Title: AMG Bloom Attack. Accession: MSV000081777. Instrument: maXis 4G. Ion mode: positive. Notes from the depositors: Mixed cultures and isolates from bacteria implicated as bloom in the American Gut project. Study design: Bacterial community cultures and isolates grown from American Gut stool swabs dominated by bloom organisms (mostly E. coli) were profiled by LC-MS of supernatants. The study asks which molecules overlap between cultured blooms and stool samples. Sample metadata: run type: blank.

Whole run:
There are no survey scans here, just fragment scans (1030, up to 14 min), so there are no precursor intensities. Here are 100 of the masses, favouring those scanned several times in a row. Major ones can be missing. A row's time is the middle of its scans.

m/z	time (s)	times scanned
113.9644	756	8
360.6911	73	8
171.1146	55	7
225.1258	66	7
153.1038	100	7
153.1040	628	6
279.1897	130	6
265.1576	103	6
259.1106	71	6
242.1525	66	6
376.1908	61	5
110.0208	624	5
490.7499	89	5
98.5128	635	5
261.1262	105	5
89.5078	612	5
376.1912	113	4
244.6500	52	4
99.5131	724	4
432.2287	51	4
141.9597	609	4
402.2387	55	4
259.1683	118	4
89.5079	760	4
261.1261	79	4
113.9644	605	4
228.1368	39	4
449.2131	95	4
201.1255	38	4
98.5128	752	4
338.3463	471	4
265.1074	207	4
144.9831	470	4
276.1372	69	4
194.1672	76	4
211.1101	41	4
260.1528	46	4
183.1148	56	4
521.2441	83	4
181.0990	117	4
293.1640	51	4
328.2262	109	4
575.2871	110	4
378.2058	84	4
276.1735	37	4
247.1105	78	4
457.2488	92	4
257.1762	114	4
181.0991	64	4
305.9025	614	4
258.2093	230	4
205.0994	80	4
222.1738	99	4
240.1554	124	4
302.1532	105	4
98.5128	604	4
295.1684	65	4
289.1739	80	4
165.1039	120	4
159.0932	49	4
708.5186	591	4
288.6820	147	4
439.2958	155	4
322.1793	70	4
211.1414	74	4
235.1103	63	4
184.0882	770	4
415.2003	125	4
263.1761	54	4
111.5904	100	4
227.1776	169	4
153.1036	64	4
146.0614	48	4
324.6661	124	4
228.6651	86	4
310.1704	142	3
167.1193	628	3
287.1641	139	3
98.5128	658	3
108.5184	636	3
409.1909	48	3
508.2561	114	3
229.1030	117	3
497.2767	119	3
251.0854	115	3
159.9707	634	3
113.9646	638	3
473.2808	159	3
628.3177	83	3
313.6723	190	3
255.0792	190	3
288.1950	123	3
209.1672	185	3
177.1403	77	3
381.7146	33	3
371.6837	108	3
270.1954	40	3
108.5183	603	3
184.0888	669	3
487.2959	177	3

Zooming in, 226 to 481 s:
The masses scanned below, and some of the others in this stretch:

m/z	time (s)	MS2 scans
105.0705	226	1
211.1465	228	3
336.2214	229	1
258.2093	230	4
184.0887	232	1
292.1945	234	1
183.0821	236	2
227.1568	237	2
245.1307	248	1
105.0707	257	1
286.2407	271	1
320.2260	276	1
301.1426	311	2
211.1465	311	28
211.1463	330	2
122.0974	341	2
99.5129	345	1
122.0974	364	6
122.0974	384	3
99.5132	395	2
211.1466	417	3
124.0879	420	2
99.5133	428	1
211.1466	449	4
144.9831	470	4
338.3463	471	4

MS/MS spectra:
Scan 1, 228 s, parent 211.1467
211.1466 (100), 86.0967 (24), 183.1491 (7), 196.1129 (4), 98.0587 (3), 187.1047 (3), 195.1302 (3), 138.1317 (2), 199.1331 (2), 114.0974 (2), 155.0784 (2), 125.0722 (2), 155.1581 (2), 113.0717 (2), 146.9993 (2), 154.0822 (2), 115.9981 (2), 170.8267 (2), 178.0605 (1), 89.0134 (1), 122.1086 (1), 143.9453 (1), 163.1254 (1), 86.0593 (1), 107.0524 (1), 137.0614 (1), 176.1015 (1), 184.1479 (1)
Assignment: Small ions: 125.0722 C6H9N2O+, 113.0717 C5H9N2O+.

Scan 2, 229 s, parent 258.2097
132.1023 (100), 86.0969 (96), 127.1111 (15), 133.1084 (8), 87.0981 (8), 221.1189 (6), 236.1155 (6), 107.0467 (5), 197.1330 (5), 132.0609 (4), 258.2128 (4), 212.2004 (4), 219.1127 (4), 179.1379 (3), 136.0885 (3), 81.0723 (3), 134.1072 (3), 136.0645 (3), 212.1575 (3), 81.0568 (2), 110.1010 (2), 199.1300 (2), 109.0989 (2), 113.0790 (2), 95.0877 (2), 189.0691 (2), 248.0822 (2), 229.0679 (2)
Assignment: Ion formula probably C14H28NO3+. Confidence 0.80.
Annotated peaks:
  m/z 86.0969 C5H12N+ (loss of C9H16O3)
  m/z 127.1111 C8H15O+ (loss of C6H13NO2)
  m/z 132.1023 C6H14NO2+ (loss of C8H14O)
  m/z 212.2004 C13H26NO+ (loss of CH2O2)

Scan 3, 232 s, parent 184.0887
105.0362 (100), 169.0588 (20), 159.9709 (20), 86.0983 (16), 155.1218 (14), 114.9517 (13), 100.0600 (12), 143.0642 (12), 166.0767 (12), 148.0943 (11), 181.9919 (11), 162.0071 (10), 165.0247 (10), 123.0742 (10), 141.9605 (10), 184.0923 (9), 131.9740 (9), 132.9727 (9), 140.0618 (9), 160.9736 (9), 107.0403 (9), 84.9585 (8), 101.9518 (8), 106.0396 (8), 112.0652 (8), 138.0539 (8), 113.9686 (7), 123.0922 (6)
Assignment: Losses from the precursor: H2O to 166.0767.

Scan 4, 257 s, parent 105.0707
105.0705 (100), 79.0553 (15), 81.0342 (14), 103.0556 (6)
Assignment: Ion formula probably C8H9+.

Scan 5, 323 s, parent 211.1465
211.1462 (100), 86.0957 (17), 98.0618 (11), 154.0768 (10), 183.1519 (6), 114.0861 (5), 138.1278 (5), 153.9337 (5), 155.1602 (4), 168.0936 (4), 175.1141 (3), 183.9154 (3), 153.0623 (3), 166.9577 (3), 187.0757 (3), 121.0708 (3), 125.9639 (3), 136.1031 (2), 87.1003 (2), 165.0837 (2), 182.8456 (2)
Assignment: Losses from the precursor: CO to 183.1519.

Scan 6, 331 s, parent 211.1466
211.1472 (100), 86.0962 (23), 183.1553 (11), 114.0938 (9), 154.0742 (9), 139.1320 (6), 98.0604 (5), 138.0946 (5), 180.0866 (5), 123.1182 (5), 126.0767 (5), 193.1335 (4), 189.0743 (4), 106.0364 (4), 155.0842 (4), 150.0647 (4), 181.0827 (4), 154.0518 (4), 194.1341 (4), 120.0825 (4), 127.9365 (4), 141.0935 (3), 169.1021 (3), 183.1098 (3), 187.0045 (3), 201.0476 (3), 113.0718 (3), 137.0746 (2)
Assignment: Losses from the precursor: C4H8 to 155.0842, C3H9NO2 to 120.0825. Small ions: 123.1182 C9H15+, 113.0718 C5H9N2O+.

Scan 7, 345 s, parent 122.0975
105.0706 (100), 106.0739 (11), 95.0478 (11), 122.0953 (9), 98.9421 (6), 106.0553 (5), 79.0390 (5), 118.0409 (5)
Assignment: Composition C8H12N+; not identified further. A better scan would help confirm this. Confidence 0.97.
Annotated peaks:
  m/z 105.0706 C8H9+ (loss of NH3)
  m/z 122.0953 precursor

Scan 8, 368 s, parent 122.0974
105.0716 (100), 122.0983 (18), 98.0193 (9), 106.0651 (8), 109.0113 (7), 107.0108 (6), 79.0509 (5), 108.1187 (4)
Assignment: Ion formula probably C8H12N+.

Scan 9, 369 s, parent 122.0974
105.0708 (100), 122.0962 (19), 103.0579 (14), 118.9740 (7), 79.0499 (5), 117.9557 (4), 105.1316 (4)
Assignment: Composition C8H12N+; not identified further. A better scan would help confirm this. Confidence 0.97.
Annotated peaks:
  m/z 105.0708 C8H9+ (loss of NH3)
  m/z 122.0962 precursor

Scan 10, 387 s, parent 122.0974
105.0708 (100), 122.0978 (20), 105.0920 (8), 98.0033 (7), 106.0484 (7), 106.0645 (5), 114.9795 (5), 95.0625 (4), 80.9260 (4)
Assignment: Ion formula probably C8H12N+. Confidence 0.88.
Annotated peaks:
  m/z 105.0708 C8H9+ (loss of NH3)
  m/z 106.0645 C7H8N+ (loss of CH4)
  m/z 122.0978 precursor

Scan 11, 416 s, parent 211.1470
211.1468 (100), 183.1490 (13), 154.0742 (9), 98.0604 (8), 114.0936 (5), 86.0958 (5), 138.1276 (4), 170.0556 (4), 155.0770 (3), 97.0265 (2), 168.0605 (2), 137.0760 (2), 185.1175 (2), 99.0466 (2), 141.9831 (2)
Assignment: Not annotated.

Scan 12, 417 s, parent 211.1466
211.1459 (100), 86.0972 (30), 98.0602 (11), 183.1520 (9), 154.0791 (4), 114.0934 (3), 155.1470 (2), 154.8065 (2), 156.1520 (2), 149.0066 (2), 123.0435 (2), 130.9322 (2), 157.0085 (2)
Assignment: Tentatively Cyclo(proline-leucine), CC(C)CC1NC(=O)C2CCCN2C1=O or a related isomer (C11H18N2O2, [M+H]+). Confidence 0.53. Class: Carboxylic acids and derivatives. A better scan would help confirm this.
Annotated peaks:
  m/z 86.0972 C5H12N+ (loss of C6H7NO2)
  m/z 98.0602 C5H8NO+ (loss of C6H11NO)
  m/z 123.0435 C7H7O2+ (loss of C4H12N2)
  m/z 211.1459 precursor
Candidates for C11H18N2O2 [M+H]+, with the chance of each:
  Cyclo(proline-leucine), CC(C)CC1NC(=O)C2CCCN2C1=O 31%
  CCCCC1NC(=O)C2CCCN2C1=O 5%
  other 64%

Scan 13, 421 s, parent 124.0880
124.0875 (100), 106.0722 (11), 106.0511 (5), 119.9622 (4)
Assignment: Composition C6H10N3+; not identified further. A better scan would help confirm this.

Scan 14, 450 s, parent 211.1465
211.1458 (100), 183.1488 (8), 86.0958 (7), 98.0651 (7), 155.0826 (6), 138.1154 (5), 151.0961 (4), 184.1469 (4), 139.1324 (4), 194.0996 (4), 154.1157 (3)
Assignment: Tentatively Cyclo(proline-leucine), CC(C)CC1NC(=O)C2CCCN2C1=O or a related isomer (C11H18N2O2, [M+H]+). Confidence 0.57. Class: Carboxylic acids and derivatives. A better scan would help confirm this.
Annotated peaks:
  m/z 86.0958 C5H12N+ (loss of C6H7NO2)
  m/z 155.0826 C7H11N2O2+ (loss of C4H8)
  m/z 183.1488 C10H19N2O+ (loss of CO)
  m/z 211.1458 precursor
Candidates for C11H18N2O2 [M+H]+, with the chance of each:
  Cyclo(proline-leucine), CC(C)CC1NC(=O)C2CCCN2C1=O 27%
  CCCCC1NC(=O)C2CCCN2C1=O 5%
  other 68%

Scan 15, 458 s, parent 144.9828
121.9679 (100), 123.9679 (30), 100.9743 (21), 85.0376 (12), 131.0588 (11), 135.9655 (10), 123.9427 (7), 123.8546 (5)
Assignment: Ion formula probably C5H2N2NaS+. Much of the strong signal is not assigned to this ion.

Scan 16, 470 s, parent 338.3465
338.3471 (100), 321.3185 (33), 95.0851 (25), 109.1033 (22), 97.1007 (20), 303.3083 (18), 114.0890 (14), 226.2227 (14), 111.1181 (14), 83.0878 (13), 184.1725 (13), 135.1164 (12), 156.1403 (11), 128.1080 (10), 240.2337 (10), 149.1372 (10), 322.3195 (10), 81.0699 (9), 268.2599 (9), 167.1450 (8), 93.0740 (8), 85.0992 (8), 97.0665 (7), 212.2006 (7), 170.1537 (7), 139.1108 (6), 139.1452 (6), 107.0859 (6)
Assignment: Losses from the precursor: NH3 to 321.3185, H2O + NH3 to 303.3083. Small ions: 128.1080 C7H14NO+, 111.1181 C8H15+, 107.0859 C8H11+, 97.1007 C7H13+, 81.0699 C6H9+.

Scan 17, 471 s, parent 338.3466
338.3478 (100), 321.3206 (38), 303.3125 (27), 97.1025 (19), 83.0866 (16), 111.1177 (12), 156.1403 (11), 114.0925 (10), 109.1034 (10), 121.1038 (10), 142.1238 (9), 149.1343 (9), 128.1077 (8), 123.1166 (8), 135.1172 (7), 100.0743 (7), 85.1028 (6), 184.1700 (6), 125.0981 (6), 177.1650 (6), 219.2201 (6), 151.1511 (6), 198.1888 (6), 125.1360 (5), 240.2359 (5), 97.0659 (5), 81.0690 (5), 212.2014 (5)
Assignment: Losses from the precursor: NH3 to 321.3206. Small ions: 135.1172 C10H15+, 114.0925 C6H12NO+, 111.1177 C8H15+, 97.1025 C7H13+, 97.0659 C6H9O+, 83.0866 C6H11+.

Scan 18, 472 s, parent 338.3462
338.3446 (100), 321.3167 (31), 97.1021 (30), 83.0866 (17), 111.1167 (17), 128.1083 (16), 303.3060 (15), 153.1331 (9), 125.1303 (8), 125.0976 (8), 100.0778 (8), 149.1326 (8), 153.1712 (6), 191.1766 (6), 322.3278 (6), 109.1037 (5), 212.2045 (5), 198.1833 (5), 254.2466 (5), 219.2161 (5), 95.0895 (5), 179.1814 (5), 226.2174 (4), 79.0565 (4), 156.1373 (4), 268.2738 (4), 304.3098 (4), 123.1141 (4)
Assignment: Losses from the precursor: NH3 to 321.3167, H2O + NH3 to 303.3060. Small ions: 128.1083 C7H14NO+, 111.1167 C8H15+, 97.1021 C7H13+, 83.0866 C6H11+.

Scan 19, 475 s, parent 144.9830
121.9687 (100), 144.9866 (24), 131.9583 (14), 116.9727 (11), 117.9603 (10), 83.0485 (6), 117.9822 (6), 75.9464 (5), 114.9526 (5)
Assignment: Ion formula probably C5H2N2NaS+. A better scan would help confirm this. Much of the strong signal is not assigned to this ion.

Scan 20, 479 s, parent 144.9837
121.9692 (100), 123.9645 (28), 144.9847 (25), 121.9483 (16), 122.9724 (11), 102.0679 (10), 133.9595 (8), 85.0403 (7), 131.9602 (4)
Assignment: Ion formula probably C5H2N2NaS+. A better scan would help confirm this. Much of the strong signal is not assigned to this ion.

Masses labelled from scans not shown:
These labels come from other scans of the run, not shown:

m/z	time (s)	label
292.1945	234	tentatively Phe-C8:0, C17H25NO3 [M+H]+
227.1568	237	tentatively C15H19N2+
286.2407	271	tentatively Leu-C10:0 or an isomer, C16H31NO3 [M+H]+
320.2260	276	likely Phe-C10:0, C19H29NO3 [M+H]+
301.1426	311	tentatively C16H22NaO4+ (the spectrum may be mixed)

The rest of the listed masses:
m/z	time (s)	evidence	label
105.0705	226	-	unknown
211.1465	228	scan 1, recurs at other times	unknown (perhaps background, or a peak's tail)
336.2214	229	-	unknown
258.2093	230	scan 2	tentatively C14H28NO3+
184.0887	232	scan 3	unknown
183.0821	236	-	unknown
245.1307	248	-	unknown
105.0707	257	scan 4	tentatively C8H9+
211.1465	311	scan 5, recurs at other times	unknown (perhaps background, or a peak's tail)
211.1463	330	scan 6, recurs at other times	unknown (perhaps background, or a peak's tail)
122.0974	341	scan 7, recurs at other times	probably C8H12N+ (perhaps background, or a peak's tail)
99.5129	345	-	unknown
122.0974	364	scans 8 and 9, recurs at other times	tentatively C8H12N+ (perhaps background, or a peak's tail)
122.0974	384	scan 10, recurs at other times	tentatively C8H12N+ (perhaps background, or a peak's tail)
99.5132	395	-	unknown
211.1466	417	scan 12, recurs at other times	tentatively Cyclo(proline-leucine) or an isomer, C11H18N2O2 [M+H]+ (perhaps background, or a peak's tail)
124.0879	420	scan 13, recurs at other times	probably C6H10N3+ (perhaps background, or a peak's tail)
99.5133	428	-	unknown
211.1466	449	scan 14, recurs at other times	tentatively Cyclo(proline-leucine) or an isomer, C11H18N2O2 [M+H]+ (perhaps background, or a peak's tail)
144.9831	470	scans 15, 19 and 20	tentatively C5H2N2NaS+ (the spectrum may be mixed)
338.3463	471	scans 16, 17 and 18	unknown